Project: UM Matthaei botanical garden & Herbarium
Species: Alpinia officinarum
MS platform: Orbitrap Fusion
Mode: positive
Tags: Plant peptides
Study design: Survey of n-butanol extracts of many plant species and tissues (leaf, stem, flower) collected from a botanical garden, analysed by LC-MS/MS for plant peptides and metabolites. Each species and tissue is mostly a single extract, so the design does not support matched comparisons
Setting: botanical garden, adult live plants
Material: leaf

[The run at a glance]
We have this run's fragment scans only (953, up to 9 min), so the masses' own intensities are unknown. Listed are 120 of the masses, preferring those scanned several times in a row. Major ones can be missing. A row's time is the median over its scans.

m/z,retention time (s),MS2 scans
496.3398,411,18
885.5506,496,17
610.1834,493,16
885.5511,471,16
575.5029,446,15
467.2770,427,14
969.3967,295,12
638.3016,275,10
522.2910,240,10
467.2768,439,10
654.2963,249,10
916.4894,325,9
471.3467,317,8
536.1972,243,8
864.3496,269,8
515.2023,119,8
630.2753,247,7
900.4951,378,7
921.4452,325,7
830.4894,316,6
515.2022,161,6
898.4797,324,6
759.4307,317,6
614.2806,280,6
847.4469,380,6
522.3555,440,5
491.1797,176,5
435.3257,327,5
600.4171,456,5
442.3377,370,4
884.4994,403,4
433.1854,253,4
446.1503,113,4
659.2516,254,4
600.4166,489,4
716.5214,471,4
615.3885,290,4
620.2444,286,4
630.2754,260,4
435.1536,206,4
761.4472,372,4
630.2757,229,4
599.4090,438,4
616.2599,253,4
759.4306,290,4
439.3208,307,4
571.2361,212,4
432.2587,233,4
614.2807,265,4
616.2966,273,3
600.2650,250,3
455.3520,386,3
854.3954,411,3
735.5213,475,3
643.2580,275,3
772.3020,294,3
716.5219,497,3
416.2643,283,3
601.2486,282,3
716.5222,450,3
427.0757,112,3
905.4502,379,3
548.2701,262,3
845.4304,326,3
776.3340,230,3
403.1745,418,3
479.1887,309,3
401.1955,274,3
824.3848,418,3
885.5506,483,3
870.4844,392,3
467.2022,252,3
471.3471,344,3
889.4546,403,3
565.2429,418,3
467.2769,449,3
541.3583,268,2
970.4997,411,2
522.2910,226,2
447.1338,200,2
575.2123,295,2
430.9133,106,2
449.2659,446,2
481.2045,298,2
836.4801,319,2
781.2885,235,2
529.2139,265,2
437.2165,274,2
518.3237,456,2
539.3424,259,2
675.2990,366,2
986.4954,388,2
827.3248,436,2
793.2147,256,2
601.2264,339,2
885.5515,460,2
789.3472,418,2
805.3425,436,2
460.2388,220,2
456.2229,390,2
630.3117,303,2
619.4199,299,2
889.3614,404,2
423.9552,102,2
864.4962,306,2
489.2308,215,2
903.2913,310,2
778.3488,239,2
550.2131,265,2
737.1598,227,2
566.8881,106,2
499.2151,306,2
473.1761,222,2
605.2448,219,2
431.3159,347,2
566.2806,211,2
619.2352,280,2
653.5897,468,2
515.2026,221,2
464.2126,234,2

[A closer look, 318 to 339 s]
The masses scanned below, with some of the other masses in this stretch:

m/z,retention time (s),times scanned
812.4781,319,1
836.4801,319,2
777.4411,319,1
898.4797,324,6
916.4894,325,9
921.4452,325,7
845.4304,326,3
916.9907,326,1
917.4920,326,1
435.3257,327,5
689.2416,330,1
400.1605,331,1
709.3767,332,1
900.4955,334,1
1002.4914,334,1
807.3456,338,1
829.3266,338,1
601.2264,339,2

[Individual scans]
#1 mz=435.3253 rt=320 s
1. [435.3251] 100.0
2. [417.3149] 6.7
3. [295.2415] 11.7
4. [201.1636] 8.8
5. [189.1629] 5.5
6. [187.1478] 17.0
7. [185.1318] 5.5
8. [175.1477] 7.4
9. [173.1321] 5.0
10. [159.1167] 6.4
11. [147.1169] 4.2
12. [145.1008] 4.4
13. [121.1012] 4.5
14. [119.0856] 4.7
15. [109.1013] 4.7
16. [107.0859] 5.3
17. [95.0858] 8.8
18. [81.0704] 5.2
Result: Ion formula C30H43O2+; adduct and structure open. Confidence 1.00.
Assigned peaks: 81.0704 = C6H9+; 95.0858 = C7H11+; 107.0859 = C8H11+; 109.1013 = C8H13+; 119.0856 = C9H11+; 121.1012 = C9H13+; 145.1008 = C11H13+; 147.1169 = C11H15+; 159.1167 = C12H15+; 173.1321 = C13H17+; 175.1477 = C13H19+; 185.1318 = C14H17+; 187.1478 = C14H19+; 201.1636 = C15H21+; 295.2415 = C22H31+; 417.3149 = C30H41O+ loss of H2O; 435.3251 = precursor

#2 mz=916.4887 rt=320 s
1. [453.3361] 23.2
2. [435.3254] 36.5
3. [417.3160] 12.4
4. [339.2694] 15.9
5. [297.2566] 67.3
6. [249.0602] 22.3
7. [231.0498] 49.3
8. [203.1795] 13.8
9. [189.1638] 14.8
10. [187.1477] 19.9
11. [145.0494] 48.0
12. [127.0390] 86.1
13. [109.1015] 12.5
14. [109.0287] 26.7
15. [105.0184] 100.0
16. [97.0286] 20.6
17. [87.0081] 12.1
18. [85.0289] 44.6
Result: Ion C45H74NO18+, likely [M+NH4]+ of C45H70O18; structure open. Confidence 0.78.
Assigned peaks: 85.0289 = C4H5O2+; 87.0081 = C3H3O3+; 97.0286 = C5H5O2+; 105.0184 = C3H5O4+; 109.0287 = C6H5O2+; 109.1015 = C8H13+; 127.0390 = C6H7O3+; 145.0494 = C6H9O4+; 187.1477 = C14H19+; 189.1638 = C14H21+; 203.1795 = C15H23+; 231.0498 = C9H11O7+; 249.0602 = C9H13O8+; 297.2566 = C22H33+; 339.2694 = C24H35O+; 417.3160 = C30H41O+; 435.3254 = C30H43O2+; 453.3361 = C30H45O3+

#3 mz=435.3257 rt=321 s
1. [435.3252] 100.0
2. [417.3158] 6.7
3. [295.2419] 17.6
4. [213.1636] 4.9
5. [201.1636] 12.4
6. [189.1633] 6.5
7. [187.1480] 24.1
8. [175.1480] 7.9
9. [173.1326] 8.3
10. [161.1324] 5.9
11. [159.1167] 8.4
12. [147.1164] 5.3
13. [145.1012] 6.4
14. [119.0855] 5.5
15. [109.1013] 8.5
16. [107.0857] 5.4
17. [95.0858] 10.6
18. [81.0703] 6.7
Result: Ion formula C30H43O2+; adduct and structure open. Confidence 1.00.
Assigned peaks: 81.0703 = C6H9+; 95.0858 = C7H11+; 107.0857 = C8H11+; 109.1013 = C8H13+; 119.0855 = C9H11+; 145.1012 = C11H13+; 147.1164 = C11H15+; 159.1167 = C12H15+; 161.1324 = C12H17+; 173.1326 = C13H17+; 175.1480 = C13H19+; 187.1480 = C14H19+; 189.1633 = C14H21+; 201.1636 = C15H21+; 213.1636 = C16H21+; 295.2419 = C22H31+; 417.3158 = C30H41O+ loss of H2O; 435.3252 = precursor

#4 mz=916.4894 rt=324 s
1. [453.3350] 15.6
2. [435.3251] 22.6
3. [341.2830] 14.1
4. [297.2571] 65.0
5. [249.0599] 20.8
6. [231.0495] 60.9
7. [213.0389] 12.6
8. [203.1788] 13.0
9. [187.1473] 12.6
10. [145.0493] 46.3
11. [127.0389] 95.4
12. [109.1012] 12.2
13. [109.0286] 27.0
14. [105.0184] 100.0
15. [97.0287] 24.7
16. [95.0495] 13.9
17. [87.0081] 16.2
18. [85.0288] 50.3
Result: Ion C45H74NO18+, likely [M+NH4]+ of C45H70O18; structure open. Confidence 0.78.
Assigned peaks: 85.0288 = C4H5O2+; 87.0081 = C3H3O3+; 95.0495 = C6H7O+; 97.0287 = C5H5O2+; 105.0184 = C3H5O4+; 109.0286 = C6H5O2+; 109.1012 = C8H13+; 127.0389 = C6H7O3+; 145.0493 = C6H9O4+; 203.1788 = C15H23+; 213.0389 = C9H9O6+; 231.0495 = C9H11O7+; 249.0599 = C9H13O8+; 297.2571 = C22H33+; 341.2830 = C24H37O+; 435.3251 = C30H43O2+; 453.3350 = C30H45O3+

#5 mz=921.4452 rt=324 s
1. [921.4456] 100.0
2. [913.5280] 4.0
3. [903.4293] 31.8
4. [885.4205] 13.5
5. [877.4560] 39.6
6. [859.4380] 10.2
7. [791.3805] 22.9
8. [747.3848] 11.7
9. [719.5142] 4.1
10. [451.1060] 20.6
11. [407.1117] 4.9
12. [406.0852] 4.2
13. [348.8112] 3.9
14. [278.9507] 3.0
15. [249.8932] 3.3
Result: Appears at about the same time as scan 2, and the two masses fit one molecule, C45H70O18, as [M+NH4]+ there and [M+Na]+ here. So this ion is probably C45H70NaO18+.
Assigned peaks: 406.0852 = C26H14O5+•; 451.1060 = C15H24NaO14+; 747.3848 = C36H59O16+; 791.3805 = C39H60NaO15+; 859.4380 = C42H67O18+ loss of C3H3Na; 877.4560 = C44H70NaO16+ loss of CO2; 921.4456 = precursor

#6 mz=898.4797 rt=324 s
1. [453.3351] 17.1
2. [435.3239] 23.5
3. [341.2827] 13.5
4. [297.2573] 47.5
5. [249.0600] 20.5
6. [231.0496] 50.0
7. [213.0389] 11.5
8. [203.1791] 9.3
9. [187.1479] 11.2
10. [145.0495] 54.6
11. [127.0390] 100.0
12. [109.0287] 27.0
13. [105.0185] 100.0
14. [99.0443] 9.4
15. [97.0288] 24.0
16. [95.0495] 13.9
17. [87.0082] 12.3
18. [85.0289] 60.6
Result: Ion C45H72NO17+, likely [M+NH4]+ of C45H68O17; structure open. Confidence 0.85.
Assigned peaks: 85.0289 = C4H5O2+; 87.0082 = C3H3O3+; 95.0495 = C6H7O+; 97.0288 = C5H5O2+; 99.0443 = C5H7O2+; 105.0185 = C3H5O4+; 109.0287 = C6H5O2+; 127.0390 = C6H7O3+; 145.0495 = C6H9O4+; 187.1479 = C14H19+; 203.1791 = C15H23+; 213.0389 = C9H9O6+; 231.0496 = C9H11O7+; 249.0600 = C9H13O8+; 297.2573 = C22H33+; 341.2827 = C24H37O+; 453.3351 = C30H45O3+

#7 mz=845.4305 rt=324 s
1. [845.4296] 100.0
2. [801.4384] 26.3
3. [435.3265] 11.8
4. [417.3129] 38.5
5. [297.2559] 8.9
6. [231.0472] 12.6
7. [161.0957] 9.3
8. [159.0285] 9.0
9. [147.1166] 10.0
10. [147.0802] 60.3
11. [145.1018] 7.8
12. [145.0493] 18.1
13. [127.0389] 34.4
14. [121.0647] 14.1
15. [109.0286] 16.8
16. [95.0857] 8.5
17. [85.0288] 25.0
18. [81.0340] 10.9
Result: Appears at about the same time as scan 6, and the two masses fit one molecule, C45H68O17, as [M+NH4]+ there and [M+H-2H2O]+ here. From this scan alone: Low-mass fragments fit 147.1166 C11H15+, 145.1018 C11H13+, 109.0286 C6H5O2+, 95.0857 C7H11+, 85.0288 C4H5O2+, 81.0340 C5H5O+. No confident formula. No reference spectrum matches.

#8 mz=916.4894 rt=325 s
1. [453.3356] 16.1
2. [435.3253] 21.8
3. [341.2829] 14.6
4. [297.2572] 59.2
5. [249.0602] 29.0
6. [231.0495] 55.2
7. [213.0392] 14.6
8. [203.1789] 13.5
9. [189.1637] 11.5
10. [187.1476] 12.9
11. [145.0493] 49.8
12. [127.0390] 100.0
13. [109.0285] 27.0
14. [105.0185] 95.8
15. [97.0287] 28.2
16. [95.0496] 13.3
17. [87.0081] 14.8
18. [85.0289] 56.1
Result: Ion C45H74NO18+, likely [M+NH4]+ of C45H70O18; structure open. Confidence 0.78.
Assigned peaks: 85.0289 = C4H5O2+; 87.0081 = C3H3O3+; 95.0496 = C6H7O+; 97.0287 = C5H5O2+; 105.0185 = C3H5O4+; 109.0285 = C6H5O2+; 127.0390 = C6H7O3+; 145.0493 = C6H9O4+; 187.1476 = C14H19+; 189.1637 = C14H21+; 203.1789 = C15H23+; 213.0392 = C9H9O6+; 231.0495 = C9H11O7+; 249.0602 = C9H13O8+; 297.2572 = C22H33+; 341.2829 = C24H37O+; 435.3253 = C30H43O2+; 453.3356 = C30H45O3+

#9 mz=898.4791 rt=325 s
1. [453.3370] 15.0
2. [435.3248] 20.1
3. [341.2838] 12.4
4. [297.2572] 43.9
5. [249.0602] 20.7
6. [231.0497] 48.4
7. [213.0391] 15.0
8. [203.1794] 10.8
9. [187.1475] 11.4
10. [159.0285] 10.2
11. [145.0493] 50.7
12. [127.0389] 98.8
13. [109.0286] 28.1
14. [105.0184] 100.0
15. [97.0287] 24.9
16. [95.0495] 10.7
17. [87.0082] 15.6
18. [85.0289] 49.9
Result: Ion C45H72NO17+, likely [M+NH4]+ of C45H68O17; structure open. Confidence 0.85.
Assigned peaks: 85.0289 = C4H5O2+; 87.0082 = C3H3O3+; 95.0495 = C6H7O+; 97.0287 = C5H5O2+; 105.0184 = C3H5O4+; 109.0286 = C6H5O2+; 127.0389 = C6H7O3+; 145.0493 = C6H9O4+; 159.0285 = C6H7O5+; 187.1475 = C14H19+; 203.1794 = C15H23+; 213.0391 = C9H9O6+; 231.0497 = C9H11O7+; 249.0602 = C9H13O8+; 297.2572 = C22H33+; 341.2838 = C24H37O+; 435.3248 = C30H43O2+; 453.3370 = C30H45O3+

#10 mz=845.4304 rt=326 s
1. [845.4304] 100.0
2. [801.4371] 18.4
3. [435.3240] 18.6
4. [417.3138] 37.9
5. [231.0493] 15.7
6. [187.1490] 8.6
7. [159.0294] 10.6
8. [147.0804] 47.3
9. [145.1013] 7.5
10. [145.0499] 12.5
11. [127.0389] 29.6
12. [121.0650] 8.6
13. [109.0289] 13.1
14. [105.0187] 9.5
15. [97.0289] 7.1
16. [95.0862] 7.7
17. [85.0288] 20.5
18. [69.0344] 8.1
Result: Elutes with scan 6, and the two masses fit one molecule, C45H68O17, as [M+NH4]+ there and [M+H-2H2O]+ here. Without that clue: Low-mass fragments fit 145.1013 C11H13+, 121.0650 C8H9O+, 109.0289 C6H5O2+, 105.0187 C3H5O4+, 97.0289 C5H5O2+, 95.0862 C7H11+, 85.0288 C4H5O2+, 69.0344 C4H5O+. No confident formula. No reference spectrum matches.

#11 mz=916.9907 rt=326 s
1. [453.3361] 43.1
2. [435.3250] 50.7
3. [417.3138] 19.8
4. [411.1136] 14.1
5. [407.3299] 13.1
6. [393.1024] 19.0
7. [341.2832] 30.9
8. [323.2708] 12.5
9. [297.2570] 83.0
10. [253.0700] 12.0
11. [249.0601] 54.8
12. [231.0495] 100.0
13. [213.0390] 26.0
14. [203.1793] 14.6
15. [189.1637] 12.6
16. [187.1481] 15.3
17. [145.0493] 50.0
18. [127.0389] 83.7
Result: No confident formula. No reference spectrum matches.

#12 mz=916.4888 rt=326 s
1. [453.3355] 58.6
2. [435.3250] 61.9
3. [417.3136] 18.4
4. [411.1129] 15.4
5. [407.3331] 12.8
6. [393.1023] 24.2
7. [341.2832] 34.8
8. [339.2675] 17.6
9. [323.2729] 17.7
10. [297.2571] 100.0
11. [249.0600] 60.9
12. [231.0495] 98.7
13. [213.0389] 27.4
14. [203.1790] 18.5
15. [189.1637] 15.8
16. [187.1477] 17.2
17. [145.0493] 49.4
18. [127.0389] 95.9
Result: Ion C45H74NO18+, likely [M+NH4]+ of C45H70O18; structure open. Confidence 0.75.
Assigned peaks: 127.0389 = C6H7O3+; 145.0493 = C6H9O4+; 187.1477 = C14H19+; 189.1637 = C14H21+; 203.1790 = C15H23+; 213.0389 = C9H9O6+; 231.0495 = C9H11O7+; 249.0600 = C9H13O8+; 297.2571 = C22H33+; 323.2729 = C24H35+; 339.2675 = C24H35O+; 341.2832 = C24H37O+; 393.1023 = C15H21O12+; 407.3331 = C29H43O+; 411.1129 = C15H23O13+; 435.3250 = C30H43O2+; 453.3355 = C30H45O3+

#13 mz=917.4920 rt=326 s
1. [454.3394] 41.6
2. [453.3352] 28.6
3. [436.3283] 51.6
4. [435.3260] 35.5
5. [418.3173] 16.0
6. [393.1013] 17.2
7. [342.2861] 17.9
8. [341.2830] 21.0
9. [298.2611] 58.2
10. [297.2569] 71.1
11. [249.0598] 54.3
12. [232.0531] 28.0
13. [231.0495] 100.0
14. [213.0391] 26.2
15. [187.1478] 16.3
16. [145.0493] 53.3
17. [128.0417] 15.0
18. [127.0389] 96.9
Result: Ion formula probably C45H74NO18+. The selected precursor is its M+1 isotope peak. Confidence 0.83.

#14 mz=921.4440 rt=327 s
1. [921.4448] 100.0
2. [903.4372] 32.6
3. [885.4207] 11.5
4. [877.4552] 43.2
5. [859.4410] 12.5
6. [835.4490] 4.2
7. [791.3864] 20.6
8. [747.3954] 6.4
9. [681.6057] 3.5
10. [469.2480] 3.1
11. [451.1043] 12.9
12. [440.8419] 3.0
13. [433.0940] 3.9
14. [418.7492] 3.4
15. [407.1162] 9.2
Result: Elutes with scan 2, and the two masses fit one molecule, C45H70O18, as [M+NH4]+ there and [M+Na]+ here. So this ion is probably C45H70NaO18+.
Assigned peaks: 407.1162 = C14H24NaO12+; 877.4552 = C44H70NaO16+ loss of CO2; 903.4372 = C45H68NaO17+ loss of H2O; 921.4448 = precursor

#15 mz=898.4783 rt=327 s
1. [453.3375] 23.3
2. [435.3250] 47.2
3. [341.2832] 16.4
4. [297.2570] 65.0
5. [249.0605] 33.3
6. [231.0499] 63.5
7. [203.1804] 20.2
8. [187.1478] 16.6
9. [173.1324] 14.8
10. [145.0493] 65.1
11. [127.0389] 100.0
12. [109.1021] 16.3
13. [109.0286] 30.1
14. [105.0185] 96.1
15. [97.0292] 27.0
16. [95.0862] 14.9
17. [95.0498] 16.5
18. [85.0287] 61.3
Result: Ion C45H72NO17+, likely [M+NH4]+ of C45H68O17; structure open. Confidence 0.85.
Assigned peaks: 85.0287 = C4H5O2+; 95.0498 = C6H7O+; 95.0862 = C7H11+; 97.0292 = C5H5O2+; 105.0185 = C3H5O4+; 109.0286 = C6H5O2+; 109.1021 = C8H13+; 127.0389 = C6H7O3+; 145.0493 = C6H9O4+; 173.1324 = C13H17+; 187.1478 = C14H19+; 203.1804 = C15H23+; 231.0499 = C9H11O7+; 249.0605 = C9H13O8+; 297.2570 = C22H33+; 341.2832 = C24H37O+; 435.3250 = C30H43O2+; 453.3375 = C30H45O3+

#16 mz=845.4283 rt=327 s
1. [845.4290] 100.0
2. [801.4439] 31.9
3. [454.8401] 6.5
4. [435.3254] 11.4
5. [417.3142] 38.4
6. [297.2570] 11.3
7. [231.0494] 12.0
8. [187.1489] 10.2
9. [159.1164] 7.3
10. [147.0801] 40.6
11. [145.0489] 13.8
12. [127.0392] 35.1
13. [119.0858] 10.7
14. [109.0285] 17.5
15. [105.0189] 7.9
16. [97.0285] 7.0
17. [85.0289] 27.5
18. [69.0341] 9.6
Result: Comes out with scan 6, and the two masses fit one molecule, C45H68O17, as [M+NH4]+ there and [M+H-2H2O]+ here. Going by this scan only: Ion formula probably C40H65N2O17+. Another ion of the same compound would help confirm this. Confidence 0.55.
Assigned peaks: 69.0341 = C4H5O+; 85.0289 = C4H5O2+; 97.0285 = C5H5O2+; 105.0189 = C3H5O4+; 109.0285 = C6H5O2+; 119.0858 = C9H11+; 127.0392 = C6H7O3+; 145.0489 = C6H9O4+; 147.0801 = C10H11O+; 159.1164 = C12H15+; 187.1489 = C14H19+; 231.0494 = C9H11O7+; 297.2570 = C22H33+; 417.3142 = C30H41O+; 435.3254 = C30H43O2+; 845.4290 = precursor

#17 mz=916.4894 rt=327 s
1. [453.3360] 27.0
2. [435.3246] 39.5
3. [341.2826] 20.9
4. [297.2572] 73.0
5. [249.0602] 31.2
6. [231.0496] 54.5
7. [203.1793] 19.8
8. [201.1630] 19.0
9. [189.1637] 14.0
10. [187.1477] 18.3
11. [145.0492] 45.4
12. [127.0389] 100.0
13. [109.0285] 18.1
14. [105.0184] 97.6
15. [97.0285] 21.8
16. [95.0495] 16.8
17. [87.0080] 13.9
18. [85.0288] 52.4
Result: Ion C45H74NO18+, likely [M+NH4]+ of C45H70O18; structure open. Confidence 0.78.
Assigned peaks: 85.0288 = C4H5O2+; 87.0080 = C3H3O3+; 95.0495 = C6H7O+; 97.0285 = C5H5O2+; 105.0184 = C3H5O4+; 109.0285 = C6H5O2+; 127.0389 = C6H7O3+; 145.0492 = C6H9O4+; 187.1477 = C14H19+; 189.1637 = C14H21+; 203.1793 = C15H23+; 231.0496 = C9H11O7+; 249.0602 = C9H13O8+; 297.2572 = C22H33+; 435.3246 = C30H43O2+; 453.3360 = C30H45O3+

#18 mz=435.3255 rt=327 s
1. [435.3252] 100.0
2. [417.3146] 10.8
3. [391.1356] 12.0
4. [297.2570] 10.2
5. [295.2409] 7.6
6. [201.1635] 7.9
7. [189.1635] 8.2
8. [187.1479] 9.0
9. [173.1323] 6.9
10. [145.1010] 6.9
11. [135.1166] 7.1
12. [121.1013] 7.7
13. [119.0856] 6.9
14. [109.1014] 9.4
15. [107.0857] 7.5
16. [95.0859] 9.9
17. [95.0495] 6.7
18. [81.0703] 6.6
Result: Ion formula C30H43O2+; adduct and structure open. Confidence 1.00.
Assigned peaks: 81.0703 = C6H9+; 95.0495 = C6H7O+; 95.0859 = C7H11+; 107.0857 = C8H11+; 109.1014 = C8H13+; 119.0856 = C9H11+; 121.1013 = C9H13+; 135.1166 = C10H15+; 145.1010 = C11H13+; 173.1323 = C13H17+; 187.1479 = C14H19+; 189.1635 = C14H21+; 201.1635 = C15H21+; 297.2570 = C22H33+; 417.3146 = C30H41O+ loss of H2O; 435.3252 = precursor

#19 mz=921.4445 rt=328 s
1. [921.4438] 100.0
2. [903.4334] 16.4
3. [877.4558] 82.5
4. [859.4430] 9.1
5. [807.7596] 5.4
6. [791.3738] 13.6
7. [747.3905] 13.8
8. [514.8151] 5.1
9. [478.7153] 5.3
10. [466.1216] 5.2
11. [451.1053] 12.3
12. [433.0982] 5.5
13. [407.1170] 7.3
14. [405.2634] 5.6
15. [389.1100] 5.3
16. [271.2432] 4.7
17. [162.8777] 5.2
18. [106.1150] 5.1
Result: Appears at about the same time as scan 2, and the two masses fit one molecule, C45H70O18, as [M+NH4]+ there and [M+Na]+ here. The ion is then C45H70NaO18+.
Assigned peaks: 271.2432 = C20H31+; 389.1100 = C16H21O11+; 747.3905 = C38H60NaO13+; 791.3738 = C37H59O18+; 859.4430 = C44H68NaO15+ loss of CH2O3; 877.4558 = C44H70NaO16+ loss of CO2; 903.4334 = C45H68NaO17+ loss of H2O; 921.4438 = precursor

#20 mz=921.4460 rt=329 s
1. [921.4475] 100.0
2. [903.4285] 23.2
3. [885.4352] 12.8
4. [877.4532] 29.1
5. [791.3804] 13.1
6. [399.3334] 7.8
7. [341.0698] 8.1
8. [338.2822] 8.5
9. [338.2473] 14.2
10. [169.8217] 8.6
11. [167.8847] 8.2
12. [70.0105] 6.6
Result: Appears at about the same time as scan 2, and the two masses fit one molecule, C45H70O18, as [M+NH4]+ there and [M+Na]+ here. So this ion is probably C45H70NaO18+.
Assigned peaks: 338.2473 = C20H34O4+•; 341.0698 = C9H18NaO12+; 791.3804 = C39H60NaO15+; 877.4532 = C44H70NaO16+ loss of CO2; 921.4475 = precursor

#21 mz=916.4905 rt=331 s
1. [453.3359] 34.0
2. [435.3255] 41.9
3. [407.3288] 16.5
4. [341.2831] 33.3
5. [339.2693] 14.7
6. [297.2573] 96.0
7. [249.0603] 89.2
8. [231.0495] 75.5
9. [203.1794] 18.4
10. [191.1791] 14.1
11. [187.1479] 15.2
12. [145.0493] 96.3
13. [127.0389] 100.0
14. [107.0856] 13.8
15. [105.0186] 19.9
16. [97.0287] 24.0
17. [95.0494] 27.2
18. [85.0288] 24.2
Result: Ion C45H74NO18+, likely [M+NH4]+ of C45H70O18; structure open. Confidence 0.78.
Assigned peaks: 85.0288 = C4H5O2+; 95.0494 = C6H7O+; 97.0287 = C5H5O2+; 105.0186 = C3H5O4+; 107.0856 = C8H11+; 127.0389 = C6H7O3+; 145.0493 = C6H9O4+; 187.1479 = C14H19+; 191.1791 = C14H23+; 203.1794 = C15H23+; 231.0495 = C9H11O7+; 249.0603 = C9H13O8+; 297.2573 = C22H33+; 339.2693 = C24H35O+; 341.2831 = C24H37O+; 435.3255 = C30H43O2+; 453.3359 = C30H45O3+

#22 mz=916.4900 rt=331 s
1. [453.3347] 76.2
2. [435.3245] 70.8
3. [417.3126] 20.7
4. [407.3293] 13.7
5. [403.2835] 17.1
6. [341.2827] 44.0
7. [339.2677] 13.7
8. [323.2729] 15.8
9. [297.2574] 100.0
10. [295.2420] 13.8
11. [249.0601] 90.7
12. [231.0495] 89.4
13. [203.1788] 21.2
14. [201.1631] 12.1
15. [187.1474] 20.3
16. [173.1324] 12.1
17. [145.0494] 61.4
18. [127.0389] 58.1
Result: Ion C45H74NO18+, likely [M+NH4]+ of C45H70O18; structure open. Confidence 0.75.
Assigned peaks: 127.0389 = C6H7O3+; 145.0494 = C6H9O4+; 173.1324 = C13H17+; 201.1631 = C15H21+; 203.1788 = C15H23+; 231.0495 = C9H11O7+; 249.0601 = C9H13O8+; 295.2420 = C22H31+; 297.2574 = C22H33+; 323.2729 = C24H35+; 339.2677 = C24H35O+; 341.2827 = C24H37O+; 403.2835 = C25H39O4+; 407.3293 = C29H43O+; 435.3245 = C30H43O2+; 453.3347 = C30H45O3+

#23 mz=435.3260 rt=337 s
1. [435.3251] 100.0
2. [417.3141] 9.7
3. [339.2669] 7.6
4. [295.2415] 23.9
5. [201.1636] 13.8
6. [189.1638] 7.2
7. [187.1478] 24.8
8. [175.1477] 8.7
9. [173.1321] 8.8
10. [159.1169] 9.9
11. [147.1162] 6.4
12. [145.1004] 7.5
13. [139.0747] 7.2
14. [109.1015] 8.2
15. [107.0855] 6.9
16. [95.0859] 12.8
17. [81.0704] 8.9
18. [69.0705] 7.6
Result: Ion formula C30H43O2+; adduct and structure open. Confidence 1.00.
Assigned peaks: 69.0705 = C5H9+; 81.0704 = C6H9+; 95.0859 = C7H11+; 107.0855 = C8H11+; 109.1015 = C8H13+; 139.0747 = C8H11O2+; 145.1004 = C11H13+; 147.1162 = C11H15+; 159.1169 = C12H15+; 173.1321 = C13H17+; 175.1477 = C13H19+; 187.1478 = C14H19+; 189.1638 = C14H21+; 201.1636 = C15H21+; 295.2415 = C22H31+; 417.3141 = C30H41O+ loss of H2O; 435.3251 = precursor

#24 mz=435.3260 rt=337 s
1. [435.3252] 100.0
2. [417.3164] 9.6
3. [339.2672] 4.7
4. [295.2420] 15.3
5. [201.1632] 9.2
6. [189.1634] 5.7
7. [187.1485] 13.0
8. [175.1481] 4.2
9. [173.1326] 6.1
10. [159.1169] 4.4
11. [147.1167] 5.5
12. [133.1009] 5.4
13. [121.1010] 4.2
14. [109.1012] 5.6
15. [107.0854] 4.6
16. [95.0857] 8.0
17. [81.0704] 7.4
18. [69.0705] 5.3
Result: Ion formula C30H43O2+; adduct and structure open. Confidence 1.00.
Assigned peaks: 69.0705 = C5H9+; 81.0704 = C6H9+; 95.0857 = C7H11+; 107.0854 = C8H11+; 109.1012 = C8H13+; 121.1010 = C9H13+; 133.1009 = C10H13+; 147.1167 = C11H15+; 159.1169 = C12H15+; 173.1326 = C13H17+; 175.1481 = C13H19+; 187.1485 = C14H19+; 189.1634 = C14H21+; 201.1632 = C15H21+; 295.2420 = C22H31+; 339.2672 = C24H35O+ loss of C6H8O; 417.3164 = C30H41O+ loss of H2O; 435.3252 = precursor

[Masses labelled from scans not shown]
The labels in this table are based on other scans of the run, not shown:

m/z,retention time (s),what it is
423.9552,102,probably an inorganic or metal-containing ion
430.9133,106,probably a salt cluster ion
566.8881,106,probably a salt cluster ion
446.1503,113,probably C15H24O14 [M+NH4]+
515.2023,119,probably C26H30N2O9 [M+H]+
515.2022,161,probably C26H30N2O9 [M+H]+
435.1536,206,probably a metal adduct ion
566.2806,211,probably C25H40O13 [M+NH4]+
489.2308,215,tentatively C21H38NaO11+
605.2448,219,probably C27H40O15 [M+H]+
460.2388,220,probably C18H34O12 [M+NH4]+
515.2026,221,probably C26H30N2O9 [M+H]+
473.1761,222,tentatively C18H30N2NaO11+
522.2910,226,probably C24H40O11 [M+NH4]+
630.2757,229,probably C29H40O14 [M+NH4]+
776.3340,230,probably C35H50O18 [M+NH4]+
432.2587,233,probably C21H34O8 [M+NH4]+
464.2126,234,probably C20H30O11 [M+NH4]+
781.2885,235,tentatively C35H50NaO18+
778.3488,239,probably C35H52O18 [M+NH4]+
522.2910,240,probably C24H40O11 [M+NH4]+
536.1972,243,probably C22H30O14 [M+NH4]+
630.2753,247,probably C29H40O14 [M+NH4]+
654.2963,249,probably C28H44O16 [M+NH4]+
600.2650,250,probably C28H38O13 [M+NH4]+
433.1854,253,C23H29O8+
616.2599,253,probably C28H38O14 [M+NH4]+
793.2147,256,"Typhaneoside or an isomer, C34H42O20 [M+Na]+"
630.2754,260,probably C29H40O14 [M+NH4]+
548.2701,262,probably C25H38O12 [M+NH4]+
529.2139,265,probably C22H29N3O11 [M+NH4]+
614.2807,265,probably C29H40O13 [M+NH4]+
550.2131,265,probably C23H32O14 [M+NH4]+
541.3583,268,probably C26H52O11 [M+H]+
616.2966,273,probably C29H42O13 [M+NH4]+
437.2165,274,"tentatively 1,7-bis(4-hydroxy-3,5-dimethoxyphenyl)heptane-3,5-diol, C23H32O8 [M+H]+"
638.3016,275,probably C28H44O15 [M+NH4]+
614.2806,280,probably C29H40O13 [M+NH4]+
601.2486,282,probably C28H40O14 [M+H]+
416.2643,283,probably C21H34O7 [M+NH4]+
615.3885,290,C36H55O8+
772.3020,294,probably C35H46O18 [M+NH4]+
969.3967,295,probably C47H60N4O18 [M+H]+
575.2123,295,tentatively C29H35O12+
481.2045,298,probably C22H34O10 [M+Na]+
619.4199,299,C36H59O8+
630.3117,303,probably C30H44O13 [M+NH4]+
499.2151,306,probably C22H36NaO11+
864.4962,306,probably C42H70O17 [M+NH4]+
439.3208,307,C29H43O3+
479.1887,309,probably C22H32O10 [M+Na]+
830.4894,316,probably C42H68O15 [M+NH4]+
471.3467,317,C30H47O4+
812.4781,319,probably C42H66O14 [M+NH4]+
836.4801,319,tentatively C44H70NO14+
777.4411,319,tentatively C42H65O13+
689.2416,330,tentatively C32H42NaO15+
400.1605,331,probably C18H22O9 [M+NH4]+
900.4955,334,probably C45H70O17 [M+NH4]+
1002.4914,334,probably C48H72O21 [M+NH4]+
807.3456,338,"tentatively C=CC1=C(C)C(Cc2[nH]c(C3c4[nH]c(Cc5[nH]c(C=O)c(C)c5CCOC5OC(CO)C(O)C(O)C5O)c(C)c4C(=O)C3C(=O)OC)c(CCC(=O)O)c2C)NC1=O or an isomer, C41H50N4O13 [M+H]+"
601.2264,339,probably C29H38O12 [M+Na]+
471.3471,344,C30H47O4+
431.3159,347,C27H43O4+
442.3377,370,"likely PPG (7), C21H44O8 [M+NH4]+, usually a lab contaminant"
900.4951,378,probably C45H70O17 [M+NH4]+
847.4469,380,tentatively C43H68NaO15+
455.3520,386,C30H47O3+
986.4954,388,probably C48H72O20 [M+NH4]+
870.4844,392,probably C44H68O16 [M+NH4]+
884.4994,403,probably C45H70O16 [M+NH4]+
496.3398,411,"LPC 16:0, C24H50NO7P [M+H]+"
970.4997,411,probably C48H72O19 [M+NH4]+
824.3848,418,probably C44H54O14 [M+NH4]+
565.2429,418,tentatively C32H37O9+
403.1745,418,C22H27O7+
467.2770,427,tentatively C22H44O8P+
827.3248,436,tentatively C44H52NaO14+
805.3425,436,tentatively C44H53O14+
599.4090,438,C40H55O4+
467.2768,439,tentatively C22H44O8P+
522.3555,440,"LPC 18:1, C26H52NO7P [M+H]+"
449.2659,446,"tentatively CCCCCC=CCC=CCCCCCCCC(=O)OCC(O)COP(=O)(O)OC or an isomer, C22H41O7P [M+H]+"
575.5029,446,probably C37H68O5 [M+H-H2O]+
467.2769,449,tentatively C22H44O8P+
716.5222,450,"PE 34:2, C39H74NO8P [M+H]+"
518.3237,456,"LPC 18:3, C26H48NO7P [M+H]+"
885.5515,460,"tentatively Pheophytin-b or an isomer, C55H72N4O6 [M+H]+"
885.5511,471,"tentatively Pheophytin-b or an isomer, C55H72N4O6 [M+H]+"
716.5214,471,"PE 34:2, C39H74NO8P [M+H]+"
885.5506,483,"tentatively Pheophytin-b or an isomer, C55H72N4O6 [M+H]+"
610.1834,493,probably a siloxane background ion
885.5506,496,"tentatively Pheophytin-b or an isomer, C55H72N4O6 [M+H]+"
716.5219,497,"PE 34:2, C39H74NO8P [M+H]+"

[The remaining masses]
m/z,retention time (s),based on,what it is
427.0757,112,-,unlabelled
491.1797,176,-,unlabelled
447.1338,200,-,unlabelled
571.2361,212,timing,probably [M+Na]+ of the molecule that gives 566.2806 (C25H40O13)
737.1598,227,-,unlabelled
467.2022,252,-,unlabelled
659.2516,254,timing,probably [M+Na]+ of the molecule that gives 654.2963 (C28H44O16)
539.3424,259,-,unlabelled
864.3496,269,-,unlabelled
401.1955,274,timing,probably [M+H-2H2O]+ of the molecule that gives 437.2165 (C23H32O8)
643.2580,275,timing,probably [M+Na]+ of the molecule that gives 638.3016 (C28H44O15)
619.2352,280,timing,probably [M+Na]+ of the molecule that gives 614.2806 (C29H40O13)
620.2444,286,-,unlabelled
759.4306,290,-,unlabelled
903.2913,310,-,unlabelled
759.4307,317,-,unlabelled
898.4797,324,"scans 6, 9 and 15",probably C45H68O17 [M+NH4]+
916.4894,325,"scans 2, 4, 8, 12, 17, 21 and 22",probably C45H70O18 [M+NH4]+
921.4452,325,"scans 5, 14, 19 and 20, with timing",probably [M+Na]+ of the molecule that gives 916.4894 (C45H70O18)
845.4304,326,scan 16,tentatively C40H65N2O17+
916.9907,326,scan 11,unlabelled
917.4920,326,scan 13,perhaps an isotope peak of C45H74NO18+
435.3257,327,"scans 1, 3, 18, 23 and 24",C30H43O2+
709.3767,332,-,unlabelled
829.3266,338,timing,probably [M+Na]+ of the molecule that gives 807.3456 (C41H50N4O13)
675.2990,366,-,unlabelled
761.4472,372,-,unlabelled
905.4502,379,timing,probably [M+Na]+ of the molecule that gives 900.4951 (C45H70O17)
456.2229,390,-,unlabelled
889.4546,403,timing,probably [M+Na]+ of the molecule that gives 884.4994 (C45H70O16)
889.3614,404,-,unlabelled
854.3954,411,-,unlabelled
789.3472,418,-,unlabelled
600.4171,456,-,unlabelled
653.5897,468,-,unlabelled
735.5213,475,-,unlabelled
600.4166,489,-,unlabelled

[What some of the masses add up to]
- At 211 s, 2 masses probably come from one molecule, C25H40O13: 566.2806 [M+NH4]+ and 571.2361 [M+Na]+.
- At 249 s, 2 masses probably come from one molecule, C28H44O16: 654.2963 [M+NH4]+ and 659.2516 [M+Na]+.
- At 274 s, 2 masses probably come from one molecule, tentatively 1,7-bis(4-hydroxy-3,5-dimethoxyphenyl)heptane-3,5-diol (C23H32O8): 437.2165 [M+H]+ and 401.1955 [M+H-2H2O]+.
- At 275 s, 2 masses probably come from one molecule, C28H44O15: 638.3016 [M+NH4]+ and 643.2580 [M+Na]+.
- At 280 s, 2 masses probably come from one molecule, C29H40O13: 614.2806 [M+NH4]+ and 619.2352 [M+Na]+.
- At 325 s, 2 masses probably come from one molecule, C45H70O18: 916.4894 [M+NH4]+ and 921.4452 [M+Na]+.
- At 338 s, 2 masses probably come from one molecule, tentatively C=CC1=C(C)C(Cc2[nH]c(C3c4[nH]c(Cc5[nH]c(C=O)c(C)c5CCOC5OC(CO)C(O)C(O)C5O)c(C)c4C(=O)C3C(=O)OC)c(CCC(=O)O)c2C)NC1=O or an isomer (C41H50N4O13): 807.3456 [M+H]+ and 829.3266 [M+Na]+.
- At 378 s, 2 masses probably come from one molecule, C45H70O17: 900.4951 [M+NH4]+ and 905.4502 [M+Na]+.
- At 403 s, 2 masses probably come from one molecule, C45H70O16: 884.4994 [M+NH4]+ and 889.4546 [M+Na]+.